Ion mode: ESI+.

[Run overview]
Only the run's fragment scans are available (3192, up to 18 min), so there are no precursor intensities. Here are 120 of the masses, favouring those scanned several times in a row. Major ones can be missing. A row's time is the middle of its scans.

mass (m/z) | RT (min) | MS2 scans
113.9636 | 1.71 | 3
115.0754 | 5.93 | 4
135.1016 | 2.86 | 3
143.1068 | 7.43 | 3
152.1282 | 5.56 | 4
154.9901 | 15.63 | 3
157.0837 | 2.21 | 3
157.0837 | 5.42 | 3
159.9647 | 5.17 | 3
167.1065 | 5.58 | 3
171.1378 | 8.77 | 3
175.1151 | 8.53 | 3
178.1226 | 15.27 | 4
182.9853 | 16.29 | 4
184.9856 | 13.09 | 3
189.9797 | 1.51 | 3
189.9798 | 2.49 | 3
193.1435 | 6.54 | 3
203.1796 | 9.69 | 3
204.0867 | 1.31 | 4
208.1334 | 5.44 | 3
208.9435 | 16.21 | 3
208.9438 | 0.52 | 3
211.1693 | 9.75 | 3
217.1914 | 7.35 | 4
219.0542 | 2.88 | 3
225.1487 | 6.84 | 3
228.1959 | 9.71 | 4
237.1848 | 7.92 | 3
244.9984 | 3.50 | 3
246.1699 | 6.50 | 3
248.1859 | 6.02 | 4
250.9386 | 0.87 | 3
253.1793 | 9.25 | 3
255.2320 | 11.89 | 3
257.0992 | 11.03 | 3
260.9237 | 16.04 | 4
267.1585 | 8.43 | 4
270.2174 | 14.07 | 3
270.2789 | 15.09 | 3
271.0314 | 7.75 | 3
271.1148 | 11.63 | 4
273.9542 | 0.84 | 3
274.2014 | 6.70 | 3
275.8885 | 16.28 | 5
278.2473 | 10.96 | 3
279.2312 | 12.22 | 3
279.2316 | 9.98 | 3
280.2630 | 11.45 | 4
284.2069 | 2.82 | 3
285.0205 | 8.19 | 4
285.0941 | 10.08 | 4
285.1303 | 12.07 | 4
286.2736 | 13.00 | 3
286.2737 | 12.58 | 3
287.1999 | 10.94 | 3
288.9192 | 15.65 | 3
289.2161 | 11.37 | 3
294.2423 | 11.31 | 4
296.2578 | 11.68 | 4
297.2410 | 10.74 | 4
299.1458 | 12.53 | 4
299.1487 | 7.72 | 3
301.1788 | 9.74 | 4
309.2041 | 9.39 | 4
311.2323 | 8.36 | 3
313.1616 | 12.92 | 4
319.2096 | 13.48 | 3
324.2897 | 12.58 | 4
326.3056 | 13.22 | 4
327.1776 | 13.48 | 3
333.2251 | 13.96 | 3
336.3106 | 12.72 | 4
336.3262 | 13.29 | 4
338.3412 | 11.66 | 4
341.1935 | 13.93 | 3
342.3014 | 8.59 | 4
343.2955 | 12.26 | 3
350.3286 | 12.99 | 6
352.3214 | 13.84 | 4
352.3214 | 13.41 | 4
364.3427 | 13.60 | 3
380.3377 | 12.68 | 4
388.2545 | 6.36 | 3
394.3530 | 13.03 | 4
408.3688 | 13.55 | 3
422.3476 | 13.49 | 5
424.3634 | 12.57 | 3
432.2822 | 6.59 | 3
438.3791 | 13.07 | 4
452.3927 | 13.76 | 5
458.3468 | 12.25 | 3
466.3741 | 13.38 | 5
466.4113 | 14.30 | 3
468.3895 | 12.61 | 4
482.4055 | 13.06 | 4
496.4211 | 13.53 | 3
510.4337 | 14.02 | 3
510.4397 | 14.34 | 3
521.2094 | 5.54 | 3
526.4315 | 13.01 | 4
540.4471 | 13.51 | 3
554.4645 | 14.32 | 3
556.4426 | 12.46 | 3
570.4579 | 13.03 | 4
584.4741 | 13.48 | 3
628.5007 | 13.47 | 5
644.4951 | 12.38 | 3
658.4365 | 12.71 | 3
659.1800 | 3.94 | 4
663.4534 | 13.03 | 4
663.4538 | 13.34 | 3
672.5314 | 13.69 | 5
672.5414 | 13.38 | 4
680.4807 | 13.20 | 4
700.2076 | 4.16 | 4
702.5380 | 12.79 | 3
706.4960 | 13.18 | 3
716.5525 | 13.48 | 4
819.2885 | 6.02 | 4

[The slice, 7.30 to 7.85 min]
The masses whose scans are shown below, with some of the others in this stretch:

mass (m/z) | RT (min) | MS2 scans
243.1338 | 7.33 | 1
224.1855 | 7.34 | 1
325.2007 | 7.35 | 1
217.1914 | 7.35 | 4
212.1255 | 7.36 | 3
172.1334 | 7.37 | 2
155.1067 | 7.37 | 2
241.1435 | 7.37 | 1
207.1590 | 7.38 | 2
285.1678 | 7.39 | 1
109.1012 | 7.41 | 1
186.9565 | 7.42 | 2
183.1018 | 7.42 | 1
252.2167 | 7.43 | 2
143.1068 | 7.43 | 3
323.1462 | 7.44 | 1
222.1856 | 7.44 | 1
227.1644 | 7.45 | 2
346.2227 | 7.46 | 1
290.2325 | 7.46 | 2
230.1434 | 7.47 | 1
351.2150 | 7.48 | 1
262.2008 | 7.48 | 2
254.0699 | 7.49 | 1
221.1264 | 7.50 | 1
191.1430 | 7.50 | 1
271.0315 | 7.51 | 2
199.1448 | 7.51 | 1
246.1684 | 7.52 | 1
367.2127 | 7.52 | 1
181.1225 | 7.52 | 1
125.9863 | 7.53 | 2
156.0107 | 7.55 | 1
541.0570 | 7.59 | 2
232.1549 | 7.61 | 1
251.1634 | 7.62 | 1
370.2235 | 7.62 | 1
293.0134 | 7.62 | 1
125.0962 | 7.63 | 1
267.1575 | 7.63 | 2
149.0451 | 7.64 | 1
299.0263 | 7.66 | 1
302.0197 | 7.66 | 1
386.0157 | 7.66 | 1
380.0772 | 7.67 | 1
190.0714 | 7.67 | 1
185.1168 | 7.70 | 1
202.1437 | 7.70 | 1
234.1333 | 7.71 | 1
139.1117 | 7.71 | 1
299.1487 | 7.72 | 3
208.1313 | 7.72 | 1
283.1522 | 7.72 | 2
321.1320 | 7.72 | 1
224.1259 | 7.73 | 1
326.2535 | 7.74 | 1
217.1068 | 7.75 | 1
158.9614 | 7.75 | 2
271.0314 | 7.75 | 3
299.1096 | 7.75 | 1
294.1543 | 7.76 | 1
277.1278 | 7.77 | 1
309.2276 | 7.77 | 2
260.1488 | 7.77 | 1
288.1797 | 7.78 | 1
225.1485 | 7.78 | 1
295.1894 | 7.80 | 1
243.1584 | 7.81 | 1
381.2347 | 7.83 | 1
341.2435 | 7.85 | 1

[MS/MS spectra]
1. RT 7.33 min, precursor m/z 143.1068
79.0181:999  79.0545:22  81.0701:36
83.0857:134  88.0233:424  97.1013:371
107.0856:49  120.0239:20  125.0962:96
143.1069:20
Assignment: Ion C8H15O2+, likely [M+H]+ of C8H14O2; structure open. Some main peaks are unassigned, so the spectrum may be mixed.

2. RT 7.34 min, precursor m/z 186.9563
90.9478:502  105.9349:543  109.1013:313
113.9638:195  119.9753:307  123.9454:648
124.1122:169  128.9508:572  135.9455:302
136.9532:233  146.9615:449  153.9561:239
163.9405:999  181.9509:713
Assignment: Reads as inorganic or metal-containing ion. (p = 0.80)

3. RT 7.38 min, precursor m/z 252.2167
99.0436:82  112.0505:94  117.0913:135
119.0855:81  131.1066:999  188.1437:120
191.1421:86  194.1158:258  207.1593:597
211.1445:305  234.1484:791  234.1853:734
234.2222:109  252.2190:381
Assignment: Tentative composition C12H30NO4+. A better scan would help confirm this.

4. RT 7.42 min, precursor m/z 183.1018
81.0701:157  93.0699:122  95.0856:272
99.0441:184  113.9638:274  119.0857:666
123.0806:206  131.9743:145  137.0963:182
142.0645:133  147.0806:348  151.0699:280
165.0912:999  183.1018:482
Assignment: Composition C10H15O3+; not identified further. (p = 0.99).
Annotated peaks:
  183.1018: C10H15O3+ (precursor)
  165.0912: C10H13O2+ (loss of H2O)
  147.0806: C10H11O+ (loss of 2 H2O)
  137.0963: C9H13O+ (loss of CH2O2)
  123.0806: C8H11O+ (loss of C2H4O2)
  119.0857: C9H11+ (loss of CH2O2 + H2O)
  99.0441: C5H7O2+ (loss of C5H8O)
  95.0856: C7H11+ (loss of C3H4O3)
  93.0699: C7H9+ (loss of C3H6O3)
  81.0701: C6H9+ (loss of C4H6O3)

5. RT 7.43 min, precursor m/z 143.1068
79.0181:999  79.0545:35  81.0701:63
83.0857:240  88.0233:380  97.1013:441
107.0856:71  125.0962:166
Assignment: Ion C8H15O2+, likely [M+H]+ of C8H14O2; structure open. Some main peaks are unassigned, so the spectrum may be mixed.

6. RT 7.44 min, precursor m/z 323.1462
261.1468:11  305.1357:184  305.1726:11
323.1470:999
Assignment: Composition C15H24NaO6+; not identified further. (p = 0.90).
Annotated peaks:
  323.1470: C15H24NaO6+ (precursor)
  305.1357: C15H22NaO5+ (loss of H2O)
  261.1468: C14H22NaO3+ (loss of CH2O3)

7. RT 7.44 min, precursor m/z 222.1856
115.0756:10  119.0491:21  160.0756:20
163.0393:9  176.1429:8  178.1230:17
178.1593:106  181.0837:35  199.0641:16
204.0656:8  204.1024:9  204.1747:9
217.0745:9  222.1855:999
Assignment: Composition C14H24NO+; not identified further. (p = 0.98).
Annotated peaks:
  222.1855: C14H24NO+ (precursor)
  204.1747: C14H22N+ (loss of H2O)
  178.1593: C12H20N+ (loss of C2H4O)
  178.1230: C11H16NO+ (loss of C3H8)
  176.1429: C12H18N+ (loss of C2H6O)
  119.0491: C8H7O+

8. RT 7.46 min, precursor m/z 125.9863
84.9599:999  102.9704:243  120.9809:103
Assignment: Reads as calcium adduct ion (CaC3H4NO2+). (p = 0.65)

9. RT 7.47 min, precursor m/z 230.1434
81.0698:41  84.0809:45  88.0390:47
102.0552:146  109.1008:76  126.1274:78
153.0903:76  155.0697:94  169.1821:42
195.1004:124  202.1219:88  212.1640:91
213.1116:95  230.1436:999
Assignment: By mass alone: 126.1274 C8H16N+, 109.1008 C8H13+, 84.0809 C5H10N+, 81.0698 C6H9+. Often a marker: 84.0809 (lysine or pipecolate immonium); isomers are possible.

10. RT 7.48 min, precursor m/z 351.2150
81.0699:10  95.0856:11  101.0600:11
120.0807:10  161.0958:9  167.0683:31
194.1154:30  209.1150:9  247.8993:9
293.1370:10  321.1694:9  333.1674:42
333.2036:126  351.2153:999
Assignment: Tentative composition C20H31O5+. A better scan would help confirm this.

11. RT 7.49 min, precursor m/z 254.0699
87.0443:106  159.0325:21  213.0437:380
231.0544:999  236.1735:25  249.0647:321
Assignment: Reads as metal adduct ion. (p = 0.73)

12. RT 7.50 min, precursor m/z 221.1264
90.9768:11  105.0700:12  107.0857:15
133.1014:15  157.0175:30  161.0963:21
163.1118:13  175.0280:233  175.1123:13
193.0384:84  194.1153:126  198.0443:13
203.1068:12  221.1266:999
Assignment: Composition C10H18N2NaO2+; not identified further. This ion alone may not settle the call.

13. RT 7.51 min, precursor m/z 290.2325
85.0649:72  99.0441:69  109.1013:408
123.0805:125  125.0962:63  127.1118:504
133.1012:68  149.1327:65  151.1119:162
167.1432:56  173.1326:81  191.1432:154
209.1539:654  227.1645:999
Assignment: Ion C15H32NO4+, likely [M+NH4]+ of C15H28O4; structure open. (p = 0.84).
Annotated peaks:
  227.1645: C13H23O3+
  209.1539: C13H21O2+
  191.1432: C13H19O+
  173.1326: C13H17+
  151.1119: C10H15O+
  149.1327: C11H17+
  133.1012: C10H13+
  127.1118: C8H15O+ (loss of C7H17NO3)
  125.0962: C8H13O+
  123.0805: C8H11O+
  109.1013: C8H13+
  99.0441: C5H7O2+
  85.0649: C5H9O+

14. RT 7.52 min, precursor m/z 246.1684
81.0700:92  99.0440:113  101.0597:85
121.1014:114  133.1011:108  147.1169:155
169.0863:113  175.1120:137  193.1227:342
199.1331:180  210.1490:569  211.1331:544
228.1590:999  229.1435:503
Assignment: Neutral losses: H2O to 228.1590. By mass alone: 81.0700 C6H9+. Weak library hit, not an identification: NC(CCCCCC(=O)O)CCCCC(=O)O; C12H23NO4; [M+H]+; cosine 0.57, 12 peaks.

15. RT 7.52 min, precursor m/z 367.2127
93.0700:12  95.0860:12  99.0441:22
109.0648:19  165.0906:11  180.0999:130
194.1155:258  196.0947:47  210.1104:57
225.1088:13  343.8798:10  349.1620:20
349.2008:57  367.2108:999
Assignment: Neutral losses: H2O to 349.2008. Candidate ion formulas, none certain: C20H31O6+ 0.81; C21H27N4O2+ 0.19. If right, neutral C20H30O6, [M+H]+. Assuming C20H31O6+: fragment formulas: 349.2008 C20H29O5+, 165.0906 C10H13O2+, 109.0648 C7H9O+, 99.0441 C5H7O2+, 95.0860 C7H11+, 93.0700 C7H9+.

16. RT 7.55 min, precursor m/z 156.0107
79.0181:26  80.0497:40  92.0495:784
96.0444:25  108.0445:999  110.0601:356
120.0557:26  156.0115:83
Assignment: [M+H-H2O]+ of C6H7NO3S; best candidate, uncertain: Sulfanilic acid, Nc1ccc(S(=O)(=O)O)cc1. (p = 0.55).
Structure candidates for C6H7NO3S [M+H-H2O]+, most likely first:
  Sulfanilic acid, Nc1ccc(S(=O)(=O)O)cc1 0.55
  none of these 0.45
Annotated peaks:
  156.0115: C6H6NO2S+ (precursor)
  108.0445: C6H6NO+ (loss of OS)
  92.0495: C6H6N+ (loss of O2S)
  80.0497: C5H6N+ (loss of CO2S)

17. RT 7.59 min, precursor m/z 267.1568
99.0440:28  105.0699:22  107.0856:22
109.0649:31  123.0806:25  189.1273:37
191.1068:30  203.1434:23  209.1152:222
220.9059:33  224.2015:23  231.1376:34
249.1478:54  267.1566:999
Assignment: Tentative composition C13H24NaO4+. This ion alone may not settle the call. (p = 0.52).
Annotated peaks:
  267.1566: C13H24NaO4+ (precursor)
  209.1152: C10H18NaO3+ (loss of C3H6O)
  189.1273: C13H17O+
  123.0806: C8H11O+
  109.0649: C7H9O+
  107.0856: C8H11+
  105.0699: C8H9+
  99.0440: C5H7O2+ (loss of C8H17NaO2)

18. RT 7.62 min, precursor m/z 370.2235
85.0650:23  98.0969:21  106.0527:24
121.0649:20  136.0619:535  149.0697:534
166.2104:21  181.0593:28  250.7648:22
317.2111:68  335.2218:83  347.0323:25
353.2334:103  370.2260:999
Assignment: Unknown.

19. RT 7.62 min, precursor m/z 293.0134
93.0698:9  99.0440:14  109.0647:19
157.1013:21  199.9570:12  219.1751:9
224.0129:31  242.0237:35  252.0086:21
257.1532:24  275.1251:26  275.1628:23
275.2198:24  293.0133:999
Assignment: Composition C9H10N4NaO2S2+; not identified further. This ion alone may not settle the call.

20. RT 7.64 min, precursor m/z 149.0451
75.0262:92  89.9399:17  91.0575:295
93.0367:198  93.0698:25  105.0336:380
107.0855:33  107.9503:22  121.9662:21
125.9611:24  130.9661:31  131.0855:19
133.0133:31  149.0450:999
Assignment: Unassigned.

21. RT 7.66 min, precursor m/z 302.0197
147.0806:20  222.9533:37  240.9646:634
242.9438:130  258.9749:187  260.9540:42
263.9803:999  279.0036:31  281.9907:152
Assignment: Reads as inorganic or metal-containing ion. (p = 0.80)

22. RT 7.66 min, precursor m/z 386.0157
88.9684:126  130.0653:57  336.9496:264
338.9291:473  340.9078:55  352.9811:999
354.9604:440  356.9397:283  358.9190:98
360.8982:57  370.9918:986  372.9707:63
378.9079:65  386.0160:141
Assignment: Reads as inorganic or metal-containing ion. (p = 0.80)

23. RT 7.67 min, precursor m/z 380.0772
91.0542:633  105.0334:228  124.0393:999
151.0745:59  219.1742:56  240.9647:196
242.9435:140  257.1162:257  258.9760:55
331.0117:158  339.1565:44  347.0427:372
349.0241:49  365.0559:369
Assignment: By mass alone: 91.0542 C7H7+. Often a marker: 91.0542 (benzyl or tropylium); isomers are possible. Candidate ion formulas, none certain: C15H19NNaO7S+ 0.17.

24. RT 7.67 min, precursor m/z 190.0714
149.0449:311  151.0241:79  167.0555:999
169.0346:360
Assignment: Reads as siloxane background ion. (p = 0.95)

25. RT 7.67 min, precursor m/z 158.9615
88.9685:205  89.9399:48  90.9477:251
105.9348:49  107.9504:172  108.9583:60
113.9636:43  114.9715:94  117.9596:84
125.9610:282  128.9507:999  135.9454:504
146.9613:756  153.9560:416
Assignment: Reads as salt cluster ion. (p = 0.80)

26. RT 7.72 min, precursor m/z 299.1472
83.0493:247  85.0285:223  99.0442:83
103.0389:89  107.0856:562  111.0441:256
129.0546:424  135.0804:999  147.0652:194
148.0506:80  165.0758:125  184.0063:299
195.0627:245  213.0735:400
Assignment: Tentative composition C15H23O6+. (p = 0.73).
Annotated peaks:
  165.0758: C6H13O5+ (loss of C9H10O)
  147.0652: C6H11O4+ (loss of C9H12O2)
  135.0804: C9H11O+ (loss of C6H12O5)
  129.0546: C6H9O3+ (loss of C9H14O3)
  111.0441: C6H7O2+ (loss of C9H16O4)
  107.0856: C8H11+ (loss of C7H12O6)
  103.0389: C4H7O3+ (loss of C11H16O3)
  99.0442: C5H7O2+
  85.0285: C4H5O2+
  83.0493: C5H7O+

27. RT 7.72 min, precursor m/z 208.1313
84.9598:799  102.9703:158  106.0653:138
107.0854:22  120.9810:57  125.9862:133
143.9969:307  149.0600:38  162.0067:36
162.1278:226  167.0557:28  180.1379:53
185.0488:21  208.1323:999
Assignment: Composition C10H19NNaO2+; not identified further. This ion alone may not settle the call.

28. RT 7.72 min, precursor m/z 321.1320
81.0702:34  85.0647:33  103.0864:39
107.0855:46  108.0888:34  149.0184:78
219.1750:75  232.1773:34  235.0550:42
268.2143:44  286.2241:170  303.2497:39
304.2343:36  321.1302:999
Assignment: Tentative composition C15H22NaO6+. This ion alone may not settle the call.

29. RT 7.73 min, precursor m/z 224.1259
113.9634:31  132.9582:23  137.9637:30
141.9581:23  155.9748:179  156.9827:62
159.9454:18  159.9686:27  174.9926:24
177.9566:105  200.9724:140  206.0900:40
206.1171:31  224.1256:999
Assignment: Composition C10H19NNaO3+; not identified further. This ion alone may not settle the call.

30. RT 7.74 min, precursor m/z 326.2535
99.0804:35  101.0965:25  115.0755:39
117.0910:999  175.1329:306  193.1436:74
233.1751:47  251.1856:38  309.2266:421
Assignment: Tentatively PPG (5), CC(O)COC(C)COC(C)COC(C)COC(C)CO or a related isomer (C15H32O6, [M+NH4]+). (p = 0.57).
Structure candidates for C15H32O6 [M+NH4]+, most likely first:
  PPG (5), CC(O)COC(C)COC(C)COC(C)COC(C)CO 0.33
  OCCCOCCCOCCCOCCCOCCCO 0.22
  CC(O)COCC(C)OCC(C)OCC(C)OCC(C)O (in silico) 0.06
  CC(O)COC(C)COCC(C)OCC(C)OCC(C)O 0.04
  CC(O)COCC(C)OC(C)COCC(C)OC(C)CO 0.03
  none of these 0.32
Annotated peaks:
  309.2266: C15H33O6+ (loss of NH3)
  233.1751: C12H25O4+
  193.1436: C9H21O4+ (loss of C6H15NO2)
  175.1329: C9H19O3+
  117.0910: C6H13O2+

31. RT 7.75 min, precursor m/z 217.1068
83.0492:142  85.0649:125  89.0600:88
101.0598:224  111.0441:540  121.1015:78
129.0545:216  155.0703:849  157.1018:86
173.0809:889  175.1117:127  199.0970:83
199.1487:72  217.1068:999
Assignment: Tentatively Lactone G (AA-DEG), O=C1CCCCC(=O)OCCOCCO1 or a related isomer (C10H16O5, [M+H]+). (p = 0.60).
Structure candidates for C10H16O5 [M+H]+, most likely first:
  Lactone G (AA-DEG), O=C1CCCCC(=O)OCCOCCO1 0.48
  none of these 0.52
Annotated peaks:
  217.1068: C10H17O5+ (precursor)
  199.0970: C10H15O4+ (loss of H2O)
  173.0809: C8H13O4+ (loss of C2H4O)
  155.0703: C8H11O3+ (loss of C2H6O2)
  129.0545: C6H9O3+ (loss of C4H8O2)
  121.1015: C9H13+ (loss of CH4O5)
  111.0441: C6H7O2+ (loss of C4H10O3)
  101.0598: C5H9O2+ (loss of C5H8O3)
  89.0600: C4H9O2+ (loss of C6H8O3)
  85.0649: C5H9O+ (loss of C5H8O4)
  83.0492: C5H7O+ (loss of C5H10O4)

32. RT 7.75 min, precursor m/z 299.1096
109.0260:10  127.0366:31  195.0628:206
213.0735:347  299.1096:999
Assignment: [M+Na]+ of C12H20O7, probably 3R-[3R-(3R-Hydroxybutyryloxy)-butyryloxy)buteric acid, CC(O)CC(=O)OC(C)CC(=O)OC(C)CC(=O)O. (p = 0.71).
Structure candidates for C12H20O7 [M+Na]+, most likely first:
  3R-[3R-(3R-Hydroxybutyryloxy)-butyryloxy)buteric acid, CC(O)CC(=O)OC(C)CC(=O)OC(C)CC(=O)O 0.71
  none of these 0.29
Annotated peaks:
  299.1096: C12H20NaO7+ (precursor)
  213.0735: C8H14NaO5+ (loss of C4H6O2)
  195.0628: C8H12NaO4+ (loss of C4H8O3)
  127.0366: C4H8NaO3+ (loss of C8H12O4)

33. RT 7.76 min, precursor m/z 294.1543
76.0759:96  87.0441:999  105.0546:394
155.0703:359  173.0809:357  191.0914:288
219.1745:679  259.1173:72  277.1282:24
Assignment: Comes out with scan 32, and together they fit one molecule, C12H20O7, as [M+Na]+ there and [M+NH4]+ here. [M+NH4]+ of C12H20O7; best candidate, uncertain: 3R-[3R-(3R-Hydroxybutyryloxy)-butyryloxy)buteric acid, CC(O)CC(=O)OC(C)CC(=O)OC(C)CC(=O)O. (p = 0.56).
Structure candidates for C12H20O7 [M+NH4]+, most likely first:
  3R-[3R-(3R-Hydroxybutyryloxy)-butyryloxy)buteric acid, CC(O)CC(=O)OC(C)CC(=O)OC(C)CC(=O)O 0.56
  none of these 0.44
Annotated peaks:
  259.1173: C12H19O6+ (loss of H2O + NH3)
  191.0914: C8H15O5+ (loss of C4H9NO2)
  173.0809: C8H13O4+ (loss of C4H11NO3)
  155.0703: C8H11O3+
  105.0546: C4H9O3+ (loss of C8H15NO4)
  87.0441: C4H7O2+

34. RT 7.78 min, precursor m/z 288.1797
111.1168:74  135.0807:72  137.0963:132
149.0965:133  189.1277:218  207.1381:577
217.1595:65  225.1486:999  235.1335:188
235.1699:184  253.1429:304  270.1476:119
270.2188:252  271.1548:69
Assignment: Tentative composition C14H26NO5+. (p = 0.86).
Annotated peaks:
  271.1548: C14H23O5+ (loss of NH3)
  270.1476: C14H22O5+•
  253.1429: C14H21O4+ (loss of H2O + NH3)
  235.1335: C14H19O3+ (loss of 2 H2O + NH3)
  225.1486: C13H21O3+ (loss of CH5NO2)
  207.1381: C13H19O2+
  189.1277: C13H17O+
  149.0965: C10H13O+
  137.0963: C9H13O+ (loss of C5H13NO4)
  135.0807: C9H11O+
  111.1168: C8H15+ (loss of C6H11NO5)

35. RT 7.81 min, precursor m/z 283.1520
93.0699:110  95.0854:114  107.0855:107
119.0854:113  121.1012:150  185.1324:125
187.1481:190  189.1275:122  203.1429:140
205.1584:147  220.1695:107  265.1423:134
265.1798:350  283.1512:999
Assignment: Neutral losses: H2O to 265.1423. By mass alone: 121.1012 C9H13+, 119.0854 C9H11+, 107.0855 C8H11+, 95.0854 C7H11+, 93.0699 C7H9+.

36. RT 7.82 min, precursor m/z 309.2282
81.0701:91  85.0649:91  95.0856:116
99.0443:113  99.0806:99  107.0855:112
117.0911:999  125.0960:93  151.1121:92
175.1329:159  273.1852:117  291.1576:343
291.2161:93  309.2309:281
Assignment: Comes out with scan 30, and together they fit one molecule, C15H32O6, as [M+NH4]+ there and [M+H]+ here. So this ion is probably C15H33O6+.
Structure candidates for C15H32O6 [M+H]+, most likely first:
  OCCCOCCCOCCCOCCCOCCCO 0.06
  PPG (5), CC(O)COC(C)COC(C)COC(C)COC(C)CO 0.05
  none of these 0.89
Annotated peaks:
  309.2309: C15H33O6+ (precursor)
  291.2161: C15H31O5+ (loss of H2O)
  175.1329: C9H19O3+ (loss of C6H14O3)
  151.1121: C10H15O+
  125.0960: C8H13O+
  117.0911: C6H13O2+ (loss of C9H20O4)
  107.0855: C8H11+
  99.0806: C6H11O+
  99.0443: C5H7O2+
  95.0856: C7H11+
  85.0649: C5H9O+
  81.0701: C6H9+

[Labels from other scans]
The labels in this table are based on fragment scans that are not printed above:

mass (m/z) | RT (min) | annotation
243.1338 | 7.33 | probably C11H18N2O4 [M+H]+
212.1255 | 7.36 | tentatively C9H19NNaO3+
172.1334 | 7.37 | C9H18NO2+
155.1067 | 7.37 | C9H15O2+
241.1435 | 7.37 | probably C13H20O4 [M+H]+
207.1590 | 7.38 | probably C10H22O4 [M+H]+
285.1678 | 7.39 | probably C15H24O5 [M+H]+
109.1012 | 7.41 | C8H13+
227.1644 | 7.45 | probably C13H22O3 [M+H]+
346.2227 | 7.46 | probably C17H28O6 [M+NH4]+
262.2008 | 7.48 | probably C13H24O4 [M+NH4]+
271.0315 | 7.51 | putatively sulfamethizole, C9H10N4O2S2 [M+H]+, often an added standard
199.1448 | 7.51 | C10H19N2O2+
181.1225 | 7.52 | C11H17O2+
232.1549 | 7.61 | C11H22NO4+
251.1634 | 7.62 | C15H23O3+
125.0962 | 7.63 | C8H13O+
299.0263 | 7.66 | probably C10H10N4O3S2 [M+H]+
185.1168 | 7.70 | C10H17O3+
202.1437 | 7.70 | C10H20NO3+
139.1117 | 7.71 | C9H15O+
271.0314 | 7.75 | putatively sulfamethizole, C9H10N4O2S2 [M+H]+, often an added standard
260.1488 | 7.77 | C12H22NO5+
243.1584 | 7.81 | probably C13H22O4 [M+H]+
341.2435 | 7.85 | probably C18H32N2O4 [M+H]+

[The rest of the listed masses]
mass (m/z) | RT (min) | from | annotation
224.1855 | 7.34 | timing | probably [M+NH4]+ of the molecule that gives 207.1590 (C10H22O4)
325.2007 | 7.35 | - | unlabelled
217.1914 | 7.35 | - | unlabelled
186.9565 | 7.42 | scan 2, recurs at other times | probably an inorganic or metal-containing ion (perhaps background, or a peak's tail)
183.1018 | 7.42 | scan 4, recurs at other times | C10H15O3+ (perhaps background, or a peak's tail)
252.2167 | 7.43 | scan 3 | tentatively C12H30NO4+
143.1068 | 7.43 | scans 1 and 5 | probably C8H14O2 [M+H]+ (the spectrum may be mixed)
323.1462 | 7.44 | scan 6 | C15H24NaO6+
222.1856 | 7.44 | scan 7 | C14H24NO+
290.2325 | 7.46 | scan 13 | probably C15H28O4 [M+NH4]+
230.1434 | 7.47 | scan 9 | unlabelled
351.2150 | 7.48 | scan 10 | tentatively C20H31O5+
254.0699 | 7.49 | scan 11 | probably a metal adduct ion
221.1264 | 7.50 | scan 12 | probably C10H18N2NaO2+
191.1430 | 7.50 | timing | probably [M+H-2H2O]+ of the molecule that gives 227.1644 (C13H22O3)
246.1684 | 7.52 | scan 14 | unlabelled
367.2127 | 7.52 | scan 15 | unlabelled
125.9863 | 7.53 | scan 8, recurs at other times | probably a calcium adduct ion (perhaps background, or a peak's tail)
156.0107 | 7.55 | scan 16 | tentatively Sulfanilic acid, C6H7NO3S [M+H-H2O]+, usually a lab contaminant
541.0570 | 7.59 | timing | probably [2M+H]+ of the molecule that gives 271.0315 (putatively sulfamethizole), often an added standard
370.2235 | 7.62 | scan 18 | unlabelled
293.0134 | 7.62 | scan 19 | probably C9H10N4NaO2S2+
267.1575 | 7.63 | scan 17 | tentatively C13H24NaO4+
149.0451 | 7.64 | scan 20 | unlabelled
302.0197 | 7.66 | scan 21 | probably an inorganic or metal-containing ion
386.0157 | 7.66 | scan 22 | probably an inorganic or metal-containing ion
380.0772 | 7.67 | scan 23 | unlabelled
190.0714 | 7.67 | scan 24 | probably a siloxane background ion
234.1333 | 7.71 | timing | probably [M+NH4]+ of the molecule that gives 217.1068 (tentatively Lactone G (AA-DEG) or an isomer), usually a lab contaminant
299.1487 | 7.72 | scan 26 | tentatively C15H23O6+
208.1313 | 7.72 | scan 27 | probably C10H19NNaO2+
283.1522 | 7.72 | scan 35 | unlabelled
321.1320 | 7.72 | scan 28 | tentatively C15H22NaO6+
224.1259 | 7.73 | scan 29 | probably C10H19NNaO3+
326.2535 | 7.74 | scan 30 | tentatively PPG (5) or an isomer, C15H32O6 [M+NH4]+, usually a lab contaminant
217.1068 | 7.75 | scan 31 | tentatively Lactone G (AA-DEG) or an isomer, C10H16O5 [M+H]+, usually a lab contaminant
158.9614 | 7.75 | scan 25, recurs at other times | probably a salt cluster ion (perhaps background, or a peak's tail)
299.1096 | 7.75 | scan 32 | likely 3R-[3R-(3R-Hydroxybutyryloxy)-butyryloxy)buteric acid, C12H20O7 [M+Na]+
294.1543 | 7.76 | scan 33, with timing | probably [M+NH4]+ of the molecule that gives 299.1096 (C12H20O7)
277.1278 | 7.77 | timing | probably [M+H]+ of the molecule that gives 299.1096 (C12H20O7)
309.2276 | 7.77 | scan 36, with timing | probably [M+H]+ of the molecule that gives 326.2535 (tentatively PPG (5) or an isomer), usually a lab contaminant
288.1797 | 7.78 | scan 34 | tentatively C14H26NO5+
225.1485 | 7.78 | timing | probably [M+H-H2O]+ of the molecule that gives 243.1584 (C13H22O4)
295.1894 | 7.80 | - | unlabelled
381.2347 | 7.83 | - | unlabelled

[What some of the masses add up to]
- At 7.38 min, 2 masses probably come from one molecule, C10H22O4: 207.1590 [M+H]+ and 224.1855 [M+NH4]+.
- At 7.45 min, 2 masses probably come from one molecule, C13H22O3: 227.1644 [M+H]+ and 191.1430 [M+H-2H2O]+.
- At 7.51 min, 2 masses probably come from one molecule, putatively sulfamethizole (C9H10N4O2S2), often an added standard: 271.0315 [M+H]+ and 541.0570 [2M+H]+.
- At 7.74 min, 2 masses probably come from one molecule, tentatively PPG (5) or an isomer (C15H32O6), usually a lab contaminant: 326.2535 [M+NH4]+ and 309.2276 [M+H]+.
- At 7.75 min, 2 masses probably come from one molecule, tentatively Lactone G (AA-DEG) or an isomer (C10H16O5), usually a lab contaminant: 217.1068 [M+H]+ and 234.1333 [M+NH4]+.
- At 7.75 min, 3 masses probably come from one molecule, likely 3R-[3R-(3R-Hydroxybutyryloxy)-butyryloxy)buteric acid (C12H20O7): 299.1096 [M+Na]+, 277.1278 [M+H]+ and 294.1543 [M+NH4]+.
- At 7.81 min, 2 masses probably come from one molecule, C13H22O4: 243.1584 [M+H]+ and 225.1485 [M+H-H2O]+.